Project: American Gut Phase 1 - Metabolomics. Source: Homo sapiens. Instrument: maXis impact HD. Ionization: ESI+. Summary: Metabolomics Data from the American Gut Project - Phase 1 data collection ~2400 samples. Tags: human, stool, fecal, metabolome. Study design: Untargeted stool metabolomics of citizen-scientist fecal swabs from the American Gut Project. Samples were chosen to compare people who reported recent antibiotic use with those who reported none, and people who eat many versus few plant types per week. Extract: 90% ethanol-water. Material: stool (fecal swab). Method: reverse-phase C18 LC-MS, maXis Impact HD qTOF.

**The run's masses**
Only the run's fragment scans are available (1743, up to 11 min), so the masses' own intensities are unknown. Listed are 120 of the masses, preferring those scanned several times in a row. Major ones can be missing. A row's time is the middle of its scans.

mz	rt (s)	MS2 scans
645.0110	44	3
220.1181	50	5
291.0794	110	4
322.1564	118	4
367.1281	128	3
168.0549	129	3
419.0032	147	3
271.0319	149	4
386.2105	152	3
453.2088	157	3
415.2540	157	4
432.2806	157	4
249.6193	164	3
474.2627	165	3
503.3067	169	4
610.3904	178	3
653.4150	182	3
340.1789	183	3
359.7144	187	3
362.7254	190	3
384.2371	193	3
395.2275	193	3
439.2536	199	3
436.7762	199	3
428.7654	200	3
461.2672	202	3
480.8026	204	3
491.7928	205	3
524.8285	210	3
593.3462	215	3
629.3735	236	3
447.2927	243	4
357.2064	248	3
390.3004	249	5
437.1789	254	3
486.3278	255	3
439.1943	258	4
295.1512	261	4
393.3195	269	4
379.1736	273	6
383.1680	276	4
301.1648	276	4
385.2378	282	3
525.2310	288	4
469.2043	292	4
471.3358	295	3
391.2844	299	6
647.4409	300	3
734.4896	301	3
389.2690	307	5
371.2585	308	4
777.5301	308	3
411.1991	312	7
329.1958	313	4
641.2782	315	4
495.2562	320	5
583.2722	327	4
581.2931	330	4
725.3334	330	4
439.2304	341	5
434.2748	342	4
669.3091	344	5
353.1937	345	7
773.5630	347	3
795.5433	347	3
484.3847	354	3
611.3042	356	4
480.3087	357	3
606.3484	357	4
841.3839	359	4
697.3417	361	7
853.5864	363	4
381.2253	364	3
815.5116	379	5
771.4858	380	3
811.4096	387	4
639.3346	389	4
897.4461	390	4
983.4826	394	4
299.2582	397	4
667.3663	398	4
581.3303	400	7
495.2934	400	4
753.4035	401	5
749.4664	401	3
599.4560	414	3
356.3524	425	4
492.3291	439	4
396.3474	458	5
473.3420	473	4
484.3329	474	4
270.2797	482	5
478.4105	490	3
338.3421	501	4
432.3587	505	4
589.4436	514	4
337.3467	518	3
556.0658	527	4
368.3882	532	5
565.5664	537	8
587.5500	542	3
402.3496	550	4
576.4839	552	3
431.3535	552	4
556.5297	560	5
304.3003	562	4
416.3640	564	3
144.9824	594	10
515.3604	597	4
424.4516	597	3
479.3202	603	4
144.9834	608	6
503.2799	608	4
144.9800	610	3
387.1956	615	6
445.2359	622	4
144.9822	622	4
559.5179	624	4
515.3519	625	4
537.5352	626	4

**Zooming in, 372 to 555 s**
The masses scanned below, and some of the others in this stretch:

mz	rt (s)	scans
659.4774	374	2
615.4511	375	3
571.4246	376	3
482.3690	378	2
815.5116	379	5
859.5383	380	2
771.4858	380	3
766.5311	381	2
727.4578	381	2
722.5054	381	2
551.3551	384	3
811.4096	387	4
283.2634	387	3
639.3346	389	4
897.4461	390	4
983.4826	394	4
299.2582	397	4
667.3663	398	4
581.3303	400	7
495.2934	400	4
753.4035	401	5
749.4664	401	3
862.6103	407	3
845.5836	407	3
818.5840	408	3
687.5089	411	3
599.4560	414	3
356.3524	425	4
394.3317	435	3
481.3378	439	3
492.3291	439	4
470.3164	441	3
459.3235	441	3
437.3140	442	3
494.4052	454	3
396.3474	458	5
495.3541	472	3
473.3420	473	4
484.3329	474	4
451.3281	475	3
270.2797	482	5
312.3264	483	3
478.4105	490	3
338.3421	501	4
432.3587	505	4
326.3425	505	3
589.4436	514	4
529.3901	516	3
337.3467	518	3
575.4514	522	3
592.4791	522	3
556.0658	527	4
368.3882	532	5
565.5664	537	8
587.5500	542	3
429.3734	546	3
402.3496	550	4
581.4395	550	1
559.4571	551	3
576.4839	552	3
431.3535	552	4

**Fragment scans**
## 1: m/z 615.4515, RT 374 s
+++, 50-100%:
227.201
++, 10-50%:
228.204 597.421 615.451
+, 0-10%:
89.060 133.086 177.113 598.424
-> Small ions: 89.060 C4H9O2+. Formula candidates: C32H63N4O5S+, score 0.13. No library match.

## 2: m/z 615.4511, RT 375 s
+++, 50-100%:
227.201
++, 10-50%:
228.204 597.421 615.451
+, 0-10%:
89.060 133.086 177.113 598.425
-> Formula candidates: C40H59N2O3+, score 0.61. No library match.

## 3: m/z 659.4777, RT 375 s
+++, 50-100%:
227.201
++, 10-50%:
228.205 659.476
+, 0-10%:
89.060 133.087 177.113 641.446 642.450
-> Small ions: 89.060 C4H9O2+. Formula candidates: C34H67N4O6S+, score 0.31; C42H63N2O4+, score 0.11. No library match.

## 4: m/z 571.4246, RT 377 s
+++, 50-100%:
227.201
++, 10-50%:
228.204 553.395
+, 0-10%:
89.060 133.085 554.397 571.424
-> Formula candidates: C30H59N4O4S+, score 0.14. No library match.

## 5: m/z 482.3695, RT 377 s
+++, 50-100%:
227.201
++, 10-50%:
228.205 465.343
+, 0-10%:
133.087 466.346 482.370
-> [M+NH4]+ of C24H48O8; probably CCCCCCCCCCCC(=O)OCCOCCOCCOCCOCCOCCO or a near isomer.
Peak formulas, by exact mass:
227.201 = C14H27O2+
465.343 = C24H49O8+ (loss of NH3)
482.370 = precursor

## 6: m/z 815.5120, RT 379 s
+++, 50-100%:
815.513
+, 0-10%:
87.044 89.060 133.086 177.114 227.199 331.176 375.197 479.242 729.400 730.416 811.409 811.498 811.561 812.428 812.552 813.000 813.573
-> Ion formula probably C41H76NaO14+. Another ion of the same compound would help confirm this.

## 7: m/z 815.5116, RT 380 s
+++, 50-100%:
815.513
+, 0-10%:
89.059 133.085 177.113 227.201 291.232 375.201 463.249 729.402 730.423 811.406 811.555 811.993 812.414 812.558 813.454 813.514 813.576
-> Ion formula probably C41H76NaO14+. Another ion of the same compound would help confirm this.

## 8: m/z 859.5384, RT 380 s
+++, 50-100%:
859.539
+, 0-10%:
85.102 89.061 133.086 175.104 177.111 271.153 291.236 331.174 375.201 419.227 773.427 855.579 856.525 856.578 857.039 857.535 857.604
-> Ion formula probably C43H80NaO15+. Another ion of the same compound would help confirm this.

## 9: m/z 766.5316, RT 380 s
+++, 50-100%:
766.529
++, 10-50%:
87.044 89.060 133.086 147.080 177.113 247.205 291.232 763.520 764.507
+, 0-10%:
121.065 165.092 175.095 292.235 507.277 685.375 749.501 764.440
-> Ion formula probably C39H76NO13+.
Chance of each structure for C39H72O13 [M+NH4]+:
CCCCCCCCCc1ccc(OCCOCCOCCOCCOCCOCCOCCOCCOCCOCCOCCOCCO)cc1 0.48
not listed 0.52
Peak formulas, by exact mass:
87.044 = C4H7O2+
89.060 = C4H9O2+
121.065 = C8H9O+
165.092 = C10H13O2+
177.113 = C8H17O4+
247.205 = C17H27O+
291.232 = C19H31O2+
766.529 = precursor

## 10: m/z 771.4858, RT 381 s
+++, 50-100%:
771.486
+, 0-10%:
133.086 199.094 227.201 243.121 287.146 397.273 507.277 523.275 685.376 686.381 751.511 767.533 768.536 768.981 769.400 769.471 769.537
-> Ion formula probably C39H72NaO13+.

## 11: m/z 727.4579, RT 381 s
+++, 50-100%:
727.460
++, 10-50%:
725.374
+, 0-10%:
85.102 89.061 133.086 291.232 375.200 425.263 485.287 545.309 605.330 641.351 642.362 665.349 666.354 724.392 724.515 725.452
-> The ion is C37H68NaO12+. Another ion of the same compound would help confirm this.

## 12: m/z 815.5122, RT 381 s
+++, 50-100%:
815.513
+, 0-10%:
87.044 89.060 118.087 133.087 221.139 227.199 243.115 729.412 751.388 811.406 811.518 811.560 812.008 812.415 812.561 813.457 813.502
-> Ion formula probably C41H76NaO14+. Another ion of the same compound would help confirm this.

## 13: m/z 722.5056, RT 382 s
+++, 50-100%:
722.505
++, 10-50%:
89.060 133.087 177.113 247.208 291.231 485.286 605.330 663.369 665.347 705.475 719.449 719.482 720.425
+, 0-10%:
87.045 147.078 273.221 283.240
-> The ion is C37H72NO12+. A better scan would help confirm this.

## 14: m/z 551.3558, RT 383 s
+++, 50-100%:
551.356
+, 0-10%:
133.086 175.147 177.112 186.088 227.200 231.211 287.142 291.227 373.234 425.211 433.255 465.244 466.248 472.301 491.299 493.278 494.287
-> Ion formula probably C31H51O8+. A better scan would help confirm this.

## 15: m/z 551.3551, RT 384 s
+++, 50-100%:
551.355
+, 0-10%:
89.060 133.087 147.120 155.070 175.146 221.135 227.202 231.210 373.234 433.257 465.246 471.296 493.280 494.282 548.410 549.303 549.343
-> Ion formula probably C31H51O8+. A better scan would help confirm this.
Peak formulas, by exact mass:
155.070 = C8H11O3+
227.202 = C14H27O2+
231.210 = C17H27+
433.257 = C25H37O6+
465.246 = C25H37O8+ (loss of C6H14)
471.296 = C25H43O8+ (loss of C6H8)
493.280 = C27H41O8+ (loss of C4H10)
551.355 = precursor

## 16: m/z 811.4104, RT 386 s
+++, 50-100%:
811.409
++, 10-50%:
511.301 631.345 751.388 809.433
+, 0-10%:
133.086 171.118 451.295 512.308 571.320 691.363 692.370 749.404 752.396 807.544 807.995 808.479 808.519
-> Ion formula probably C39H64NaO16+. A better scan would help confirm this.

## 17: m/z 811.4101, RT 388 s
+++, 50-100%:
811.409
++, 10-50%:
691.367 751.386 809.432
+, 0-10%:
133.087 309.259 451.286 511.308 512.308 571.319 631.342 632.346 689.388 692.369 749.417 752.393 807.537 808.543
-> Ion formula probably C39H64NaO16+. A better scan would help confirm this.

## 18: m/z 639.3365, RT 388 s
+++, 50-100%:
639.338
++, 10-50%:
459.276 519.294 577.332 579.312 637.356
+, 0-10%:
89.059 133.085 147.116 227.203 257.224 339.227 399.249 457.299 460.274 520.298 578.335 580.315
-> Ion formula probably C31H52NaO12+. A better scan would help confirm this.
Peak formulas, by exact mass:
89.059 = C4H9O2+
399.249 = C23H36NaO4+
457.299 = C21H45O10+
577.332 = C30H50NaO9+ (loss of CH2O3)
579.312 = C29H48NaO10+ (loss of C2H4O2)
639.338 = precursor

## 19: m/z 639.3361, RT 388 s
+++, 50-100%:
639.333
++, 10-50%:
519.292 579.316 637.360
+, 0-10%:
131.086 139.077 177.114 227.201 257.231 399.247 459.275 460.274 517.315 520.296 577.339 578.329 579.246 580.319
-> Ion formula probably C31H52NaO12+. A better scan would help confirm this.
Peak formulas, by exact mass:
131.086 = C10H11+
139.077 = C8H11O2+
227.201 = C14H27O2+
459.275 = C25H40NaO6+
519.292 = C27H44NaO8+
577.339 = C30H50NaO9+ (loss of CH2O3)
579.316 = C29H48NaO10+ (loss of C2H4O2)
639.333 = precursor

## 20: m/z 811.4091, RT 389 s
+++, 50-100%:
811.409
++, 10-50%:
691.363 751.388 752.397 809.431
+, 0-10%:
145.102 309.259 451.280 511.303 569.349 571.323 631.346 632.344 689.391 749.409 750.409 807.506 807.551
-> Ion formula probably C39H64NaO16+. A better scan would help confirm this.
Peak formulas, by exact mass:
145.102 = C11H13+
309.259 = C23H33+
451.280 = C27H40NaO4+
511.303 = C29H44NaO6+
569.349 = C32H50NaO7+
571.323 = C31H48NaO8+
631.346 = C33H52NaO10+
632.344 = C31H52O13+•
749.409 = C38H62NaO13+ (loss of CH2O3)
751.388 = C37H60NaO14+ (loss of C2H4O2)
811.409 = precursor

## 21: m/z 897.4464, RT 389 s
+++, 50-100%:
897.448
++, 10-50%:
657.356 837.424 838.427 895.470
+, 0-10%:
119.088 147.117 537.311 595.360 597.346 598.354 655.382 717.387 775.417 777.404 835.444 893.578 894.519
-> Ion formula probably C43H70NaO18+. A better scan would help confirm this.

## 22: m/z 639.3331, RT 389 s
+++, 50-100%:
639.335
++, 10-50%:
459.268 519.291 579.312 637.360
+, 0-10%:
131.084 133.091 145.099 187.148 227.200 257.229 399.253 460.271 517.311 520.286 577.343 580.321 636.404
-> Ion formula probably C31H52NaO12+. A better scan would help confirm this.
Peak formulas, by exact mass:
187.148 = C14H19+
227.200 = C14H27O2+
399.253 = C23H36NaO4+
519.291 = C27H44NaO8+
579.312 = C29H48NaO10+ (loss of C2H4O2)
580.321 = C29H49NaO10+•
639.335 = precursor

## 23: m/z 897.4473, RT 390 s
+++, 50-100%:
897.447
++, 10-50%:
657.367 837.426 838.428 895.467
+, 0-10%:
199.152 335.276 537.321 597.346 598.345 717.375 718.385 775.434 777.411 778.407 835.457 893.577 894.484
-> Ion formula probably C43H70NaO18+. A better scan would help confirm this.

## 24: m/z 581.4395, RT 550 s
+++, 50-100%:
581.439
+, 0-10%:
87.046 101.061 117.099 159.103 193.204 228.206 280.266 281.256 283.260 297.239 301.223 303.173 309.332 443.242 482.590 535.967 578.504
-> The ion is C32H62NaO7+. Another ion of the same compound would help confirm this.

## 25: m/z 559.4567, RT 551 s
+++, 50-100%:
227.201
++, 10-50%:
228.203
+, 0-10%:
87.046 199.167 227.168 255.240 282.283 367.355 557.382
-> C32H63O7+; most likely C32H62O7 as [M+H]+. No structure assigned. A better scan would help confirm this.
Chance of each structure:
CCCCCCCCCCCC(=O)OCCOCCOCCOCCOC(=O)CCCCCCCCCCC as [M+H]+ 0.38
CCCCCCCCCCCC(=O)OCCOCCOCCOCCOCCOCCOCCCCCCCC as [M+H-H2O]+ 0.10
not listed 0.52
Peak formulas, by exact mass:
227.201 = C14H27O2+

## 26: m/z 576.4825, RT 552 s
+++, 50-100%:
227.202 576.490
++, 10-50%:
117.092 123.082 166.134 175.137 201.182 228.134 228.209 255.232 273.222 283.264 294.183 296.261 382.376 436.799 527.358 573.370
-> Elutes with scan 25, and together they fit one molecule, C32H62O7, as [M+H]+ there and [M+NH4]+ here. Going by this scan only: Small ions: 117.092 C6H13O2+. No confident formula. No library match.

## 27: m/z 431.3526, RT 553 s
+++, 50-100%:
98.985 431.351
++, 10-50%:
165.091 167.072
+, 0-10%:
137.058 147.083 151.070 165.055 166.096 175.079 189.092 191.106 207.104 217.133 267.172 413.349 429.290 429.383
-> Ion formula probably C28H47O3+. A better scan would help confirm this.

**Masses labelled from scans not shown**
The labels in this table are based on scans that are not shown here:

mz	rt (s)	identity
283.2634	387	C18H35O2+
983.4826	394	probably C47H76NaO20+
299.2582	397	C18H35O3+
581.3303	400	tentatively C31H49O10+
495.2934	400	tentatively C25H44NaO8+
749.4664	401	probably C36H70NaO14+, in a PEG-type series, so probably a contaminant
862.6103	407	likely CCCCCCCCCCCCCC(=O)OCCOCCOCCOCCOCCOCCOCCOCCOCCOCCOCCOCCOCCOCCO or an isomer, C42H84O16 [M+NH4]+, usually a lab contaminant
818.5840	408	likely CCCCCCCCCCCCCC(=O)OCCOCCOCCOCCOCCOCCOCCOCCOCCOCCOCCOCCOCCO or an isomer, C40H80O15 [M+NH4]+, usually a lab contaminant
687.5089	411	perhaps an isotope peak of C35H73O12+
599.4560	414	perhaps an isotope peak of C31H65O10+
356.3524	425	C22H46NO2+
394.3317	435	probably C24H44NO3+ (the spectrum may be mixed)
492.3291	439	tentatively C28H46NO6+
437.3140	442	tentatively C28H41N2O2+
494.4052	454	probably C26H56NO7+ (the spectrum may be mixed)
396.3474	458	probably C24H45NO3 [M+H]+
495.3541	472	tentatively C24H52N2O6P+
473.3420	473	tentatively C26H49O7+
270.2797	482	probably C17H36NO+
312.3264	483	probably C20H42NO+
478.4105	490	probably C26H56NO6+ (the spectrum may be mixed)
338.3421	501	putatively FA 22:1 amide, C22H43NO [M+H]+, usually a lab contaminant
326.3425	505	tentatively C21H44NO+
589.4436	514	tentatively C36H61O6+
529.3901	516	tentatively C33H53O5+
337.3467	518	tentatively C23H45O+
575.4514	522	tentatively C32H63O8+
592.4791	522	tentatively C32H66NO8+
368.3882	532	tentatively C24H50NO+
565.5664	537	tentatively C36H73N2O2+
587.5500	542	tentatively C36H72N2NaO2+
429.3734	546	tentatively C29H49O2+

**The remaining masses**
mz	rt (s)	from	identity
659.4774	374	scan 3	unassigned
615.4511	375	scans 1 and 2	unassigned
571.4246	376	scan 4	unassigned
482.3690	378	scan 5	likely CCCCCCCCCCCC(=O)OCCOCCOCCOCCOCCOCCO or an isomer, C24H48O8 [M+NH4]+, usually a lab contaminant
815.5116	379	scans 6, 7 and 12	tentatively C41H76NaO14+
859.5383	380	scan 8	tentatively C43H80NaO15+
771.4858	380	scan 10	tentatively C39H72NaO13+
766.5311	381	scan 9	tentatively C39H76NO13+
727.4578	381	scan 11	probably C37H68NaO12+
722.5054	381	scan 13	probably C37H72NO12+
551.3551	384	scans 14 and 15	tentatively C31H51O8+
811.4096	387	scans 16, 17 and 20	tentatively C39H64NaO16+
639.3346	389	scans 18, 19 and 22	tentatively C31H52NaO12+
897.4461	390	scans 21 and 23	tentatively C43H70NaO18+
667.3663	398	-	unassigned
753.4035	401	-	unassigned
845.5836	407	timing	probably [M+H]+ of the molecule that gives 862.6103 (C42H84O16), usually a lab contaminant
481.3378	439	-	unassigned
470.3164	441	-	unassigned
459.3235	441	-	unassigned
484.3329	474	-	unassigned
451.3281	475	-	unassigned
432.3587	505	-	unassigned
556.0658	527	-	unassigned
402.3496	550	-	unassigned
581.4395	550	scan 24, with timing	probably [M+Na]+ of the molecule that gives 559.4571 (C32H62O7)
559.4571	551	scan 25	probably C32H62O7 [M+H]+
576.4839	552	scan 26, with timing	probably [M+NH4]+ of the molecule that gives 559.4571 (C32H62O7)
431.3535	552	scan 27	tentatively C28H47O3+

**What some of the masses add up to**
- At 407 s, 2 masses probably come from one molecule, likely CCCCCCCCCCCCCC(=O)OCCOCCOCCOCCOCCOCCOCCOCCOCCOCCOCCOCCOCCOCCO or an isomer (C42H84O16), usually a lab contaminant: 862.6103 [M+NH4]+ and 845.5836 [M+H]+.
- At 551 s, 3 masses probably come from one molecule, C32H62O7: 559.4571 [M+H]+, 581.4395 [M+Na]+ and 576.4839 [M+NH4]+.